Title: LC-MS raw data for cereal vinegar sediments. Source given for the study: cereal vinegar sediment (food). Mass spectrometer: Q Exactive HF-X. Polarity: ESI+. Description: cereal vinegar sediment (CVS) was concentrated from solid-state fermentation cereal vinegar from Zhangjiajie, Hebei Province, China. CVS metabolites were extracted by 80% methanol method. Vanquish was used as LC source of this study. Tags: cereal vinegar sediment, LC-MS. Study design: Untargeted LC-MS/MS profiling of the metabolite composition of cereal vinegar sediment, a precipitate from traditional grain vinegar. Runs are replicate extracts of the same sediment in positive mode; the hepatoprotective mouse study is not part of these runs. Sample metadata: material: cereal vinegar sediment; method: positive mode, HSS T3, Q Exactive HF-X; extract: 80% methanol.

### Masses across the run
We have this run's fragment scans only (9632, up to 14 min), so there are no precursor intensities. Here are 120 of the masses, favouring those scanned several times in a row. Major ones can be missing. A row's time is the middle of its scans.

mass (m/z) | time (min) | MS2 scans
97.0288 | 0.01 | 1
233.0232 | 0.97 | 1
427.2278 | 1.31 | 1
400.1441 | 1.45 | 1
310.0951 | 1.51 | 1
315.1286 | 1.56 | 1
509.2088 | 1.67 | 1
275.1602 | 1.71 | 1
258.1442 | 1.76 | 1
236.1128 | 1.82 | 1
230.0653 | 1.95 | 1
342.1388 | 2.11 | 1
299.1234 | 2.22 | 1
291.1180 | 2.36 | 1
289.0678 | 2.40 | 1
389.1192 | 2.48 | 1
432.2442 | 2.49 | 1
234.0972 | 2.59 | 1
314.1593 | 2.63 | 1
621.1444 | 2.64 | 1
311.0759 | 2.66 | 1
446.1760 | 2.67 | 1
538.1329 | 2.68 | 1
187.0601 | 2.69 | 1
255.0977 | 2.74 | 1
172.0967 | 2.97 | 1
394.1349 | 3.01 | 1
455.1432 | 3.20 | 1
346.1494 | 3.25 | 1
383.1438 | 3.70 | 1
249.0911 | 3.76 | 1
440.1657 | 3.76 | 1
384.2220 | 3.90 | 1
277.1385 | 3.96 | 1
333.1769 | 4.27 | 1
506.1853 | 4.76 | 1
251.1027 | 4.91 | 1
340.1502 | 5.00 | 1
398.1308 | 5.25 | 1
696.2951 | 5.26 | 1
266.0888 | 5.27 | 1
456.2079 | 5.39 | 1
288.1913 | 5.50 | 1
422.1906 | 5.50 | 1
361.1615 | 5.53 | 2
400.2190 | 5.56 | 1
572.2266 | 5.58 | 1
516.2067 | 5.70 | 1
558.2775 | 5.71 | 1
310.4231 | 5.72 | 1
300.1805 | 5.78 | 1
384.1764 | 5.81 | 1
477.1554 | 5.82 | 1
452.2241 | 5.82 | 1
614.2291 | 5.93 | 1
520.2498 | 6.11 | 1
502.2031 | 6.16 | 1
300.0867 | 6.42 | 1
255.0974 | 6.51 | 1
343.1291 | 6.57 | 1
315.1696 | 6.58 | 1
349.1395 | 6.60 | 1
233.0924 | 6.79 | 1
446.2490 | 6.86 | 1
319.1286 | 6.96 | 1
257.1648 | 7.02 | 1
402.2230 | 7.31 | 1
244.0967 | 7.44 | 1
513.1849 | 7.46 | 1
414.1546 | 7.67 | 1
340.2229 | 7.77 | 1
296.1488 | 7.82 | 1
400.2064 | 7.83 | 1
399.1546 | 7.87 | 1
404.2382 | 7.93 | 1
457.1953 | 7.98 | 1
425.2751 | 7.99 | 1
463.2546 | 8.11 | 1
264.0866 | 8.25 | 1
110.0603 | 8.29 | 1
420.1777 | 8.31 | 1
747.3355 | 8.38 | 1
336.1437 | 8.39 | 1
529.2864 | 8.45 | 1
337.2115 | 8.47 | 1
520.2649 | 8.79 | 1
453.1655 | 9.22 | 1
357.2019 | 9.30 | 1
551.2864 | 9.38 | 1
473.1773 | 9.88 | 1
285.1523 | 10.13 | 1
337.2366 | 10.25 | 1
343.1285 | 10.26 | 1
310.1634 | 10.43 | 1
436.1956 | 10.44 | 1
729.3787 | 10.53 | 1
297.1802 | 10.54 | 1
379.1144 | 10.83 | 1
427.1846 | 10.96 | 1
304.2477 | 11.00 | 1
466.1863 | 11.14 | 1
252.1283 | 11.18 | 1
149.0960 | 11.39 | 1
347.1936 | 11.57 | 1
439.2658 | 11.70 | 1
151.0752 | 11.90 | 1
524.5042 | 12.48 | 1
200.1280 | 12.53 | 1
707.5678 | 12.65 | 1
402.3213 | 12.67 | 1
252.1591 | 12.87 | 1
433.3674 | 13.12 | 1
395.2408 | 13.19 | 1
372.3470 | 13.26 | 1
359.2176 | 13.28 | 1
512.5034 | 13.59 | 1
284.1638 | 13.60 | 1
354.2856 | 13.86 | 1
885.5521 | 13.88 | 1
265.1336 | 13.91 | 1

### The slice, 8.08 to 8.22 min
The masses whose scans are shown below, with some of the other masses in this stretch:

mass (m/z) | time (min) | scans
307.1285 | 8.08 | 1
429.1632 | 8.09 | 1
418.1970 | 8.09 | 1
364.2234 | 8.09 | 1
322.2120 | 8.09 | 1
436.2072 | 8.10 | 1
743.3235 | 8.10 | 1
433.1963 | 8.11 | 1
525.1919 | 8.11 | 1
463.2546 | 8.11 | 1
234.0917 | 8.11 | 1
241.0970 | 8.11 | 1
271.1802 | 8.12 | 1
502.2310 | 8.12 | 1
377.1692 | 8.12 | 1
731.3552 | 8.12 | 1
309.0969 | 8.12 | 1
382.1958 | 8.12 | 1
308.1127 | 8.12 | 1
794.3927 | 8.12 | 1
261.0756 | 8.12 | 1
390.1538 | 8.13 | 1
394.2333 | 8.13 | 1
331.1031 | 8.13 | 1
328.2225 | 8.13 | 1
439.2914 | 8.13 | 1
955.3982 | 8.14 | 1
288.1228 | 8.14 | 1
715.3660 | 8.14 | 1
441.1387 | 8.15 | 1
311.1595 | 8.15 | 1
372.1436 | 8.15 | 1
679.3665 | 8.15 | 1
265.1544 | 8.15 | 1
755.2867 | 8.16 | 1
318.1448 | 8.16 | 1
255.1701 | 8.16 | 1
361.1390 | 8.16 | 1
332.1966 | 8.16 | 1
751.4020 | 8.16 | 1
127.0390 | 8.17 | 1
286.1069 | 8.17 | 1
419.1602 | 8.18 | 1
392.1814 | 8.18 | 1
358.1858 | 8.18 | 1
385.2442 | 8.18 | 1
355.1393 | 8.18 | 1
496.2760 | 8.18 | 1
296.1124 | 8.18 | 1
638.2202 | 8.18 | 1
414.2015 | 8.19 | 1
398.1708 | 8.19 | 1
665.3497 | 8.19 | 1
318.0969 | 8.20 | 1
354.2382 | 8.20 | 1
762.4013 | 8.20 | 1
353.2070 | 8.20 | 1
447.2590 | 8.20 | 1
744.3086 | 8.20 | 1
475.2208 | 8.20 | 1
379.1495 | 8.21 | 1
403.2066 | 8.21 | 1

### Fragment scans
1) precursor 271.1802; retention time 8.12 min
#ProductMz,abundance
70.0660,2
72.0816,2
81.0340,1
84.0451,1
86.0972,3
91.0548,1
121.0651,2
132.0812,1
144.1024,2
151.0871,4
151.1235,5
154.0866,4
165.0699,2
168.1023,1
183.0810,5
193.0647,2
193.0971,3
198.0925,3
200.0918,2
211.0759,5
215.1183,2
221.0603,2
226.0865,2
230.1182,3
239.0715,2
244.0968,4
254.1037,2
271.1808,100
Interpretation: Probably not a sample metabolite as such: calcium adduct ion, CaC11H27N4O+. Confidence 0.52.

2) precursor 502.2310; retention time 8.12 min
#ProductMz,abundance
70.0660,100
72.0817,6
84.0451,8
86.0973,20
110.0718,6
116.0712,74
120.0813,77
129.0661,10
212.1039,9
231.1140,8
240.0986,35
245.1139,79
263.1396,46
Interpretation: Likely formula C24H31N5O7 ([M+H]+, ion C24H32N5O7+). Confidence 0.89.
Assigned peaks: m/z 263.1396 C14H19N2O3+; m/z 245.1139 C10H17N2O5+; m/z 240.0986 C10H14N3O4+; m/z 231.1140 C13H15N2O2+; m/z 212.1039 C9H14N3O3+; m/z 129.0661 C5H9N2O2+; m/z 120.0813 C8H10N+; m/z 116.0712 C5H10NO2+; m/z 110.0718 C5H8N3+; m/z 86.0973 C5H12N+; m/z 84.0451 C4H6NO+; m/z 72.0817 C4H10N+; m/z 70.0660 C4H8N+

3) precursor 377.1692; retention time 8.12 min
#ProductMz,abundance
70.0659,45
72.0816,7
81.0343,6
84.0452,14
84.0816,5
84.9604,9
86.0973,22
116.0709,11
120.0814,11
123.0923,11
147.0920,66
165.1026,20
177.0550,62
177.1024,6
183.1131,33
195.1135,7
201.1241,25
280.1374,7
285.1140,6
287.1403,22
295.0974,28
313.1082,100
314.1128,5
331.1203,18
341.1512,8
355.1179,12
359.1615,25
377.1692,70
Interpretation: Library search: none. No formula scored well. Mass differences fit H2O to 359.1615. Fragments with one fitting formula: 165.1026 C9H13N2O+, 147.0920 C9H11N2+, 123.0923 C7H11N2+, 120.0814 C8H10N+, 116.0709 C5H10NO2+, 86.0973 C5H12N+, 84.0816 C5H10N+, 84.0452 C4H6NO+, 81.0343 C5H5O+, 72.0816 C4H10N+, 70.0659 C4H8N+.

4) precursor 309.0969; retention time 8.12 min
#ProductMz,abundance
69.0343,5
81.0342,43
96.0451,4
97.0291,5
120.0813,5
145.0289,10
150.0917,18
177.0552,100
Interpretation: Composition C15H17O7+; not identified further. Confidence 0.95.
Assigned peaks: m/z 177.0552 C10H9O3+; m/z 145.0289 C9H5O2+; m/z 97.0291 C5H5O2+; m/z 81.0342 C5H5O+; m/z 69.0343 C4H5O+

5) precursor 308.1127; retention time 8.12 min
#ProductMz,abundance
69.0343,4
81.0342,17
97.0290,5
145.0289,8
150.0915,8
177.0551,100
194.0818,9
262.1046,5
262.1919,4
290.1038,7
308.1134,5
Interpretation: Composition C15H18NO6+; not identified further. Confidence 1.00.
Assigned peaks: m/z 308.1134 precursor; m/z 290.1038 C15H16NO5+ (H2O lost); m/z 194.0818 C10H12NO3+; m/z 177.0551 C10H9O3+; m/z 150.0915 C9H12NO+; m/z 145.0289 C9H5O2+; m/z 97.0290 C5H5O2+; m/z 81.0342 C5H5O+; m/z 69.0343 C4H5O+

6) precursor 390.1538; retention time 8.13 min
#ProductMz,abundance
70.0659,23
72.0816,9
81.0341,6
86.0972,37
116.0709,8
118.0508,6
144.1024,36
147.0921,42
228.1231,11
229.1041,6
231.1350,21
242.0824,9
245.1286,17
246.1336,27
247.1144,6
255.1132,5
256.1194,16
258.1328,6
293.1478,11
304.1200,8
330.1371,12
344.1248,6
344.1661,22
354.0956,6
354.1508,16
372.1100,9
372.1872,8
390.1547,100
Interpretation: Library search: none. No formula scored well. Fragments with one fitting formula: 147.0921 C9H11N2+, 144.1024 C7H14NO2+, 118.0508 C4H8NO3+, 116.0709 C5H10NO2+, 86.0972 C5H12N+, 81.0341 C5H5O+, 72.0816 C4H10N+, 70.0659 C4H8N+.

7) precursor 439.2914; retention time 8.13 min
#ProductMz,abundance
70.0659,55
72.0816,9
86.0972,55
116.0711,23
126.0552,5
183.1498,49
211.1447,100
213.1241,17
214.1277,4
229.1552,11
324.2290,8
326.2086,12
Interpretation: Likely formula C22H38N4O5 ([M+H]+, ion C22H39N4O5+). Confidence 0.94. Likely class: Polypeptides.
Chance of each structure for C22H38N4O5 [M+H]+: CC(C)CC(N)C(=O)N1CCCC1C(=O)NC(CC(C)C)C(=O)N1CCCC1C(=O)O (in silico), p=7%; CCC(C)C(N)C(=O)N1CCCC1C(=O)NC(CC(C)C)C(=O)N1CCCC1C(=O)O (in silico), p=4%; CCC(C)C(NC(=O)C1CCCN1C(=O)C(N)CC(C)C)C(=O)N1CCCC1C(=O)O (in silico), p=3%; other, p=86%
Assigned peaks: m/z 326.2086 C16H28N3O4+; m/z 324.2290 C17H30N3O3+; m/z 229.1552 C11H21N2O3+; m/z 213.1241 C10H17N2O3+; m/z 211.1447 C11H19N2O2+; m/z 183.1498 C10H19N2O+; m/z 126.0552 C6H8NO2+; m/z 116.0711 C5H10NO2+; m/z 86.0972 C5H12N+; m/z 72.0816 C4H10N+; m/z 70.0659 C4H8N+

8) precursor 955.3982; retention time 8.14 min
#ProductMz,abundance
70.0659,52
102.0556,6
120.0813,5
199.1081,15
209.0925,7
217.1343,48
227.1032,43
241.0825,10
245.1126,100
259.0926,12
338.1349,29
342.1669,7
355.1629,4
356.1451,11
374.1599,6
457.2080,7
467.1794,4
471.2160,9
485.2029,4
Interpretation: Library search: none. No formula scored well. Fragments with one fitting formula: 102.0556 C4H8NO2+, 70.0659 C4H8N+.

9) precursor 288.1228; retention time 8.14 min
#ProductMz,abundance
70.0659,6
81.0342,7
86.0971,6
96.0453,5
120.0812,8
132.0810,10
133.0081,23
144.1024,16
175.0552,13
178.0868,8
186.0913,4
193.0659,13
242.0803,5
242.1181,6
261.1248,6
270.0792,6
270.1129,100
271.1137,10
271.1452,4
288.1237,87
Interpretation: Likely formula C16H17NO4 ([M+H]+, ion C16H18NO4+). Confidence 0.86. Likely class: Carboxylic acids and derivatives.
Assigned peaks: m/z 288.1237 precursor; m/z 270.1129 C16H16NO3+ (H2O lost); m/z 242.1181 C15H16NO2+ (CH2O2 lost); m/z 193.0659 C14H9O+; m/z 186.0913 C12H12NO+; m/z 178.0868 C10H12NO2+; m/z 132.0810 C9H10N+; m/z 120.0812 C8H10N+; m/z 96.0453 C5H6NO+; m/z 86.0971 C5H12N+; m/z 81.0342 C5H5O+; m/z 70.0659 C4H8N+

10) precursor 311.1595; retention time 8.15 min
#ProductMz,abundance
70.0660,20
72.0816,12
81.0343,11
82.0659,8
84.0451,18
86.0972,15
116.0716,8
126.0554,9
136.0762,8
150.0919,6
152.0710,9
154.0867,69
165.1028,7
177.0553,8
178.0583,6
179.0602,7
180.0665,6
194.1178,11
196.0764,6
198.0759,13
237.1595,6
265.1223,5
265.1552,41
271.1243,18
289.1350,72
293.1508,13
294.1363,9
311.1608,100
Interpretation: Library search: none. No formula scored well. Mass differences fit H2O to 293.1508, CH2O2 to 265.1552, C6H10O4 to 165.1028. Fragments with one fitting formula: 165.1028 C9H13N2O+, 154.0867 C8H12NO2+, 152.0710 C8H10NO2+, 150.0919 C9H12NO+, 136.0762 C8H10NO+, 126.0554 C6H8NO2+, 116.0716 C5H10NO2+, 86.0972 C5H12N+, 84.0451 C4H6NO+, 82.0659 C5H8N+, 81.0343 C5H5O+, 72.0816 C4H10N+.

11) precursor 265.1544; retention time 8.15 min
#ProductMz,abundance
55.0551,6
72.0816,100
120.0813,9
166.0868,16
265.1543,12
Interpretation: Putatively Valylphenylalanine (C14H20N2O3, [M+H]+): CC(C)C(N)C(=O)NC(Cc1ccccc1)C(=O)O. Compound class: Carboxylic acids and derivatives.
Assigned peaks: m/z 265.1543 precursor; m/z 166.0868 C9H12NO2+ (C5H9NO lost); m/z 120.0813 C8H10N+ phenylalanine immonium; m/z 72.0816 C4H10N+ valine immonium; m/z 55.0551 C4H7+

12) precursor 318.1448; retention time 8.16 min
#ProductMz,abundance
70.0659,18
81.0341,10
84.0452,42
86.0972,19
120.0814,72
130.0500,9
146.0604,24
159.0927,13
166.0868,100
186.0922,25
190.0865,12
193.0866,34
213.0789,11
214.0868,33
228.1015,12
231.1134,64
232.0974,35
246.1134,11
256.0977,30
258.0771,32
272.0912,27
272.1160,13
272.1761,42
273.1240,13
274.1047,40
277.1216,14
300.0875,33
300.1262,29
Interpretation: Best ion formula, uncertain: C16H20N3O4+. Confidence 0.82.
Assigned peaks: m/z 273.1240 C15H17N2O3+ (CH3NO lost); m/z 272.1160 C15H16N2O3+•; m/z 258.0771 C14H12NO4+ (C2H8N2 lost); m/z 256.0977 C15H14NO3+ (CH6N2O lost); m/z 246.1134 C14H16NO3+ (C2H4N2O lost); m/z 232.0974 C13H14NO3+ (C3H6N2O lost); m/z 231.1134 C13H15N2O2+ (C3H5NO2 lost); m/z 214.0868 C13H12NO2+; m/z 213.0789 C13H11NO2+•; m/z 193.0866 C11H13O3+; m/z 190.0865 C11H12NO2+; m/z 186.0922 C12H12NO+; m/z 166.0868 C9H12NO2+; m/z 159.0927 C10H11N2+; m/z 146.0604 C9H8NO+; m/z 130.0500 C5H8NO3+; m/z 120.0814 C8H10N+; m/z 86.0972 C5H12N+; m/z 84.0452 C4H6NO+; m/z 81.0341 C5H5O+; m/z 70.0659 C4H8N+

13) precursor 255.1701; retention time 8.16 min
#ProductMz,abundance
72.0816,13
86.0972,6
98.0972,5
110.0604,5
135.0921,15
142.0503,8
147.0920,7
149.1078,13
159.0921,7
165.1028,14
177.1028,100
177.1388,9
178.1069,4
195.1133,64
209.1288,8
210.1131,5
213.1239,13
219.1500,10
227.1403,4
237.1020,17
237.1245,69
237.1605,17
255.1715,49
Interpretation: Composition C13H23N2O3+; not identified further. Confidence 0.96.
Assigned peaks: m/z 255.1715 precursor; m/z 237.1605 C13H21N2O2+ (H2O lost); m/z 227.1403 C11H19N2O3+ (C2H4 lost); m/z 219.1500 C13H19N2O+ (2 H2O lost); m/z 213.1239 C10H17N2O3+ (C3H6 lost); m/z 210.1131 C11H16NO3+ (C2H7N lost); m/z 209.1288 C11H17N2O2+ (C2H6O lost); m/z 195.1133 C10H15N2O2+ (C3H8O lost); m/z 177.1388 C11H17N2+ (C2H6O3 lost); m/z 177.1028 C10H13N2O+; m/z 165.1028 C9H13N2O+ (C4H10O2 lost); m/z 159.0921 C10H11N2+; m/z 149.1078 C9H13N2+; m/z 142.0503 C6H8NO3+; m/z 135.0921 C8H11N2+; m/z 110.0604 C6H8NO+; m/z 98.0972 C6H12N+; m/z 86.0972 C5H12N+; m/z 72.0816 C4H10N+

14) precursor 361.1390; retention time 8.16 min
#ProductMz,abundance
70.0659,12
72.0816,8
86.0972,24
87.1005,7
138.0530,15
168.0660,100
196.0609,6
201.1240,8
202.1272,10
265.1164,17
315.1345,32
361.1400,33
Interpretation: Composition C18H21N2O6+; not identified further. Confidence 0.94. Likely class: Carboxylic acids and derivatives.
Assigned peaks: m/z 361.1400 precursor; m/z 315.1345 C17H19N2O4+ (CH2O2 lost); m/z 196.0609 C9H10NO4+; m/z 168.0660 C8H10NO3+; m/z 86.0972 C5H12N+; m/z 72.0816 C4H10N+; m/z 70.0659 C4H8N+

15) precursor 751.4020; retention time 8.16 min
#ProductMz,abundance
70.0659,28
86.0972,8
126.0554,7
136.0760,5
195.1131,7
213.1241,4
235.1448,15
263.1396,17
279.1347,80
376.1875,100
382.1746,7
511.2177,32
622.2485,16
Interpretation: Likely formula C39H54N6O9 ([M+H]+, ion C39H55N6O9+). Confidence 0.92. Likely class: Polypeptides.
Chance of each structure for C39H54N6O9 [M+H]+: CCC(C)C(NC(=O)C(NC(=O)C(N)Cc1ccc(O)cc1)C(C)C)C(=O)N1CCCC1C(=O)N1CCCC1C(=O)NC(Cc1ccc(O)cc1)C(=O)O (in silico), p=7%; CC(C)CC(NC(=O)C(NC(=O)C(N)Cc1ccc(O)cc1)C(C)C)C(=O)N1CCCC1C(=O)N1CCCC1C(=O)NC(Cc1ccc(O)cc1)C(=O)O (in silico), p=6%; other, p=87%
Assigned peaks: m/z 511.2177 C21H31N6O9+; m/z 382.1746 C16H24N5O6+; m/z 376.1875 C19H26N3O5+; m/z 279.1347 C14H19N2O4+; m/z 263.1396 C14H19N2O3+; m/z 235.1448 C13H19N2O2+; m/z 213.1241 C10H17N2O3+; m/z 195.1131 C10H15N2O2+; m/z 136.0760 C8H10NO+; m/z 126.0554 C6H8NO2+; m/z 86.0972 C5H12N+; m/z 70.0659 C4H8N+

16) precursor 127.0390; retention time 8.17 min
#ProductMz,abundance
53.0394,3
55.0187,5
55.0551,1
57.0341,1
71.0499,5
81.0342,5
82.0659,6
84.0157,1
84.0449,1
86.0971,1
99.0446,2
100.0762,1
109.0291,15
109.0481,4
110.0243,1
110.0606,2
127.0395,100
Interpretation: Composition C6H7O3+; not identified further. Confidence 1.00.
Assigned peaks: m/z 127.0395 precursor; m/z 109.0291 C6H5O2+ (H2O lost); m/z 99.0446 C5H7O2+ (CO lost); m/z 81.0342 C5H5O+ (CH2O2 lost); m/z 71.0499 C4H7O+ (C2O2 lost); m/z 57.0341 C3H5O+ (C3H2O2 lost); m/z 55.0551 C4H7+ (C2O3 lost); m/z 55.0187 C3H3O+ (C3H4O2 lost); m/z 53.0394 C4H5+ (C2H2O3 lost)

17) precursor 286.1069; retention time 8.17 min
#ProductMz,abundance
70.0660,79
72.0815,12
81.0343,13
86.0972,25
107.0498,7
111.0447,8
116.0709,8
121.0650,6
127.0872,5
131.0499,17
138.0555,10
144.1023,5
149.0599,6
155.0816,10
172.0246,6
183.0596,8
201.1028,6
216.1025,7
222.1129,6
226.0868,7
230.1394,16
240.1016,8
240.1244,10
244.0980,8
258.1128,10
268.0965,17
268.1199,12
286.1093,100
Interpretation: Composition C16H16NO4+; not identified further. Confidence 0.99.
Assigned peaks: m/z 286.1093 precursor; m/z 258.1128 C15H16NO3+ (CO lost); m/z 244.0980 C14H14NO3+ (C2H2O lost); m/z 226.0868 C14H12NO2+ (C2H4O2 lost); m/z 216.1025 C13H14NO2+ (C3H2O2 lost); m/z 149.0599 C9H9O2+; m/z 138.0555 C7H8NO2+; m/z 131.0499 C9H7O+; m/z 121.0650 C8H9O+; m/z 116.0709 C5H10NO2+; m/z 111.0447 C6H7O2+; m/z 107.0498 C7H7O+; m/z 81.0343 C5H5O+; m/z 72.0815 C4H10N+; m/z 70.0660 C4H8N+

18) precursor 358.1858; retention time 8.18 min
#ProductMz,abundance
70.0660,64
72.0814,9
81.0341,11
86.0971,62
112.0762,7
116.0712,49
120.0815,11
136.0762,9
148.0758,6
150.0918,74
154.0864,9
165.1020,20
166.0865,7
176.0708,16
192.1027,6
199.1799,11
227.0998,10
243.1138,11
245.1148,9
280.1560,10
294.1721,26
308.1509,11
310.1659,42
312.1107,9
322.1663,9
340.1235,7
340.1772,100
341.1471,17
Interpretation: Best ion formula, uncertain: C17H28NO7+. Confidence 0.81.
Assigned peaks: m/z 340.1772 C17H26NO6+ (H2O lost); m/z 322.1663 C17H24NO5+ (2 H2O lost); m/z 310.1659 C16H24NO5+ (CH4O2 lost); m/z 308.1509 C16H22NO5+; m/z 294.1721 C16H24NO4+ (CH2O2 + H2O lost); m/z 280.1560 C15H22NO4+ (C2H6O3 lost); m/z 192.1027 C11H14NO2+; m/z 176.0708 C10H10NO2+; m/z 166.0865 C9H12NO2+; m/z 154.0864 C8H12NO2+; m/z 150.0918 C9H12NO+; m/z 148.0758 C9H10NO+; m/z 136.0762 C8H10NO+; m/z 120.0815 C8H10N+; m/z 116.0712 C5H10NO2+; m/z 112.0762 C6H10NO+; m/z 86.0971 C5H12N+; m/z 81.0341 C5H5O+; m/z 72.0814 C4H10N+; m/z 70.0660 C4H8N+

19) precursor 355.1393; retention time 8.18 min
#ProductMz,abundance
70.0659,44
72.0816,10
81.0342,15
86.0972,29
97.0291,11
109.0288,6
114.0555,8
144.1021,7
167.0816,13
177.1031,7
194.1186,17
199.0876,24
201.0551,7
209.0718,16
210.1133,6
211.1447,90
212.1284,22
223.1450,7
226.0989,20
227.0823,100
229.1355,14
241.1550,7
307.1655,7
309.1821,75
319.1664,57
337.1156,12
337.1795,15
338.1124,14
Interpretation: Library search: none. No formula scored well. Mass differences fit C5H7NO3 to 226.0989. Fragments with one fitting formula: 144.1021 C7H14NO2+, 114.0555 C5H8NO2+, 109.0288 C6H5O2+, 97.0291 C5H5O2+, 86.0972 C5H12N+, 81.0342 C5H5O+, 72.0816 C4H10N+, 70.0659 C4H8N+.

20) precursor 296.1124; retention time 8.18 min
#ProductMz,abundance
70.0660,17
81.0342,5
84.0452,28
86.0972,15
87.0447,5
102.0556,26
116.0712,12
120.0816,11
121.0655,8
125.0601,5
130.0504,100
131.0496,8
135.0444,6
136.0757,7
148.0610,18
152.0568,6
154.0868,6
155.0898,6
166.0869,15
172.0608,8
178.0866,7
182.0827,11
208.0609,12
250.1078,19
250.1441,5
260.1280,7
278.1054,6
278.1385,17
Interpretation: Likely formula C14H17NO6 ([M+H]+, ion C14H18NO6+). Confidence 0.97. Likely class: Carboxylic acids and derivatives.
Assigned peaks: m/z 250.1078 C13H16NO4+ (CH2O2 lost); m/z 208.0609 C10H10NO4+ (C4H8O2 lost); m/z 182.0827 C9H12NO3+; m/z 178.0866 C10H12NO2+; m/z 172.0608 C7H10NO4+; m/z 166.0869 C9H12NO2+; m/z 154.0868 C8H12NO2+; m/z 152.0568 C4H10NO5+; m/z 148.0610 C5H10NO4+; m/z 136.0757 C8H10NO+; m/z 135.0444 C8H7O2+; m/z 131.0496 C9H7O+; m/z 130.0504 C5H8NO3+; m/z 125.0601 C7H9O2+; m/z 121.0655 C8H9O+; m/z 120.0816 C8H10N+; m/z 116.0712 C5H10NO2+; m/z 102.0556 C4H8NO2+; m/z 87.0447 C4H7O2+; m/z 86.0972 C5H12N+; m/z 84.0452 C4H6NO+; m/z 81.0342 C5H5O+; m/z 70.0660 C4H8N+

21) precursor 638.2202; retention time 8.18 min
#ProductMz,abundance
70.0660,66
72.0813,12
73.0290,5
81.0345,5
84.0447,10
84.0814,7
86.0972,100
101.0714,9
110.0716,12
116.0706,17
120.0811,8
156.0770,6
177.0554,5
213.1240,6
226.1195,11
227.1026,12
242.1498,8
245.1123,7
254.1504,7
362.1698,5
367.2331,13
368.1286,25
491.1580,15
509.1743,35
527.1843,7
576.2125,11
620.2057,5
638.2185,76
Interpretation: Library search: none. No formula scored well. Fragments with one fitting formula: 156.0770 C6H10N3O2+, 120.0811 C8H10N+, 110.0716 C5H8N3+, 101.0714 C4H9N2O+, 86.0972 C5H12N+, 84.0814 C5H10N+, 84.0447 C4H6NO+, 72.0813 C4H10N+, 70.0660 C4H8N+.

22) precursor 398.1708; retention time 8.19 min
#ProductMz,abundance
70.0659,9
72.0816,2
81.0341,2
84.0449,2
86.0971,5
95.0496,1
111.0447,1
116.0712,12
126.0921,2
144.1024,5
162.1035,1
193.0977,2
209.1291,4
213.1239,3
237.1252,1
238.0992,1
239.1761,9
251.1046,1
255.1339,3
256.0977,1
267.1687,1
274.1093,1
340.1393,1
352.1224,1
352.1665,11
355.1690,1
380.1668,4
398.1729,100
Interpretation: Precursor ion composition C21H24N3O5+; no structure assigned.
Assigned peaks: m/z 398.1729 precursor; m/z 352.1665 C20H22N3O3+ (CH2O2 lost); m/z 274.1093 C15H16NO4+; m/z 256.0977 C15H14NO3+; m/z 251.1046 C12H15N2O4+; m/z 238.0992 C14H12N3O+; m/z 237.1252 C12H17N2O3+; m/z 213.1239 C10H17N2O3+; m/z 209.1291 C11H17N2O2+; m/z 193.0977 C10H13N2O2+; m/z 162.1035 C9H12N3+; m/z 144.1024 C7H14NO2+; m/z 126.0921 C7H12NO+; m/z 116.0712 C5H10NO2+; m/z 111.0447 C6H7O2+; m/z 95.0496 C6H7O+; m/z 86.0971 C5H12N+; m/z 84.0449 C4H6NO+; m/z 81.0341 C5H5O+; m/z 72.0816 C4H10N+; m/z 70.0659 C4H8N+

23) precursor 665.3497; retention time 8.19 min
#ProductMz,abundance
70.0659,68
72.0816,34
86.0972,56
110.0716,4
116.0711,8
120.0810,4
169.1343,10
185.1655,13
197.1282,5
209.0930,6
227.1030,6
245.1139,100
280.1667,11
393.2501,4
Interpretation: Likely formula C31H48N6O10 ([M+H]+, ion C31H49N6O10+). Confidence 0.97.
Assigned peaks: m/z 280.1667 C14H22N3O3+; m/z 245.1139 C10H17N2O5+; m/z 227.1030 C10H15N2O4+; m/z 209.0930 C10H13N2O3+; m/z 185.1655 C10H21N2O+; m/z 169.1343 C9H17N2O+; m/z 120.0810 C8H10N+; m/z 116.0711 C5H10NO2+; m/z 110.0716 C5H8N3+; m/z 86.0972 C5H12N+; m/z 72.0816 C4H10N+; m/z 70.0659 C4H8N+

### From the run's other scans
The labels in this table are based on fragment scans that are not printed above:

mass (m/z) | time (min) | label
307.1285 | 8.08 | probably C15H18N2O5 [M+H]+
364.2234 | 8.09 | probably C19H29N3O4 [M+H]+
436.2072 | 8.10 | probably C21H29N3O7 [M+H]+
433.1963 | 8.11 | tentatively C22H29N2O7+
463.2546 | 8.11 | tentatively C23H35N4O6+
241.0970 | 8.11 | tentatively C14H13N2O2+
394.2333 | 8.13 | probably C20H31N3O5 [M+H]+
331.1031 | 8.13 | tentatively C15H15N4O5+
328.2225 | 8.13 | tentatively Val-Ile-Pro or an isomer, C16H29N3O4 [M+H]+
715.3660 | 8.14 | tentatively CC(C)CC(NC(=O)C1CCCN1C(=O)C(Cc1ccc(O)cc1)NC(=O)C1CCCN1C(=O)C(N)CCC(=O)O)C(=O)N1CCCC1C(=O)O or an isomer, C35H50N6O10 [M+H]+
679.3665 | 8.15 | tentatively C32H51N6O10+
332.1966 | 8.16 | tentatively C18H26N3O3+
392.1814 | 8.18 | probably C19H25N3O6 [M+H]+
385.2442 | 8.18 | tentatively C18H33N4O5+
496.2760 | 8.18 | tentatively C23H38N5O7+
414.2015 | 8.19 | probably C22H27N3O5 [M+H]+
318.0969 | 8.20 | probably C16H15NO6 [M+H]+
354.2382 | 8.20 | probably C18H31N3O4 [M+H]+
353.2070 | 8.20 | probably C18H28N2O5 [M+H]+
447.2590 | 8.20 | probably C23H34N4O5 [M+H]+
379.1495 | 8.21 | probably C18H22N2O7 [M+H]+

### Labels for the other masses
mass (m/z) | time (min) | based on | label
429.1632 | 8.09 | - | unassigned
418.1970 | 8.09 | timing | probably [M+H-H2O]+ of the molecule that gives 436.2072 (C21H29N3O7)
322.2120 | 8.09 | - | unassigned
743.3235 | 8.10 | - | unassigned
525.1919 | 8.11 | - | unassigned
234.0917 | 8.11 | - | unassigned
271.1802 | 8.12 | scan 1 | probably a calcium adduct ion
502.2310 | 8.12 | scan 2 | probably C24H31N5O7 [M+H]+
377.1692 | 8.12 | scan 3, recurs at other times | unassigned (perhaps background, or a peak's tail)
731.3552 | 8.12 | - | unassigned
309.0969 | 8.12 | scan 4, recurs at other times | C15H17O7+ (perhaps background, or a peak's tail)
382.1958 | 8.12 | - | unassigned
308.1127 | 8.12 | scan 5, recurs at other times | C15H18NO6+ (perhaps background, or a peak's tail)
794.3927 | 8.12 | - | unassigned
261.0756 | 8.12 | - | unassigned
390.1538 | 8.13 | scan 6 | unassigned
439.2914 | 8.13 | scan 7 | probably C22H38N4O5 [M+H]+
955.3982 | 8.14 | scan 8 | unassigned
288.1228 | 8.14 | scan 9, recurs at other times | probably C16H17NO4 [M+H]+ (perhaps background, or a peak's tail)
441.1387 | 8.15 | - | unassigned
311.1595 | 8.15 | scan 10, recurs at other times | unassigned (perhaps background, or a peak's tail)
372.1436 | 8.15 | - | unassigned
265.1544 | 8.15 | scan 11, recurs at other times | putatively Valylphenylalanine, C14H20N2O3 [M+H]+ (perhaps background, or a peak's tail)
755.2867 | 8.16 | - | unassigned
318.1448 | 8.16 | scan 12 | tentatively C16H20N3O4+
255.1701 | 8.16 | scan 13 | C13H23N2O3+
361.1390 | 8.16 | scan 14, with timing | probably [M+H-H2O]+ of the molecule that gives 379.1495 (C18H22N2O7)
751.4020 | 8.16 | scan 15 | probably C39H54N6O9 [M+H]+
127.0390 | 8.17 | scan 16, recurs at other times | C6H7O3+ (perhaps background, or a peak's tail)
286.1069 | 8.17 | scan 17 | C16H16NO4+
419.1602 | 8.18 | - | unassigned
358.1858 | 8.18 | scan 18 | tentatively C17H28NO7+
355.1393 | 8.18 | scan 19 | unassigned
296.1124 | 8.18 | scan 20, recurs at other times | probably C14H17NO6 [M+H]+ (perhaps background, or a peak's tail)
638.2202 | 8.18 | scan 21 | unassigned
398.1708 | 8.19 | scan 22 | C21H24N3O5+
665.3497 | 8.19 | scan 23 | probably C31H48N6O10 [M+H]+
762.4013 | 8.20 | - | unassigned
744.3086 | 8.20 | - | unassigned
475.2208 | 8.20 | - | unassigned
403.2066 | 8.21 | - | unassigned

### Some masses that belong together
- At 8.10 min, 2 masses probably come from one molecule, C21H29N3O7: 436.2072 [M+H]+ and 418.1970 [M+H-H2O]+.
- At 8.21 min, 2 masses probably come from one molecule, C18H22N2O7: 379.1495 [M+H]+ and 361.1390 [M+H-H2O]+.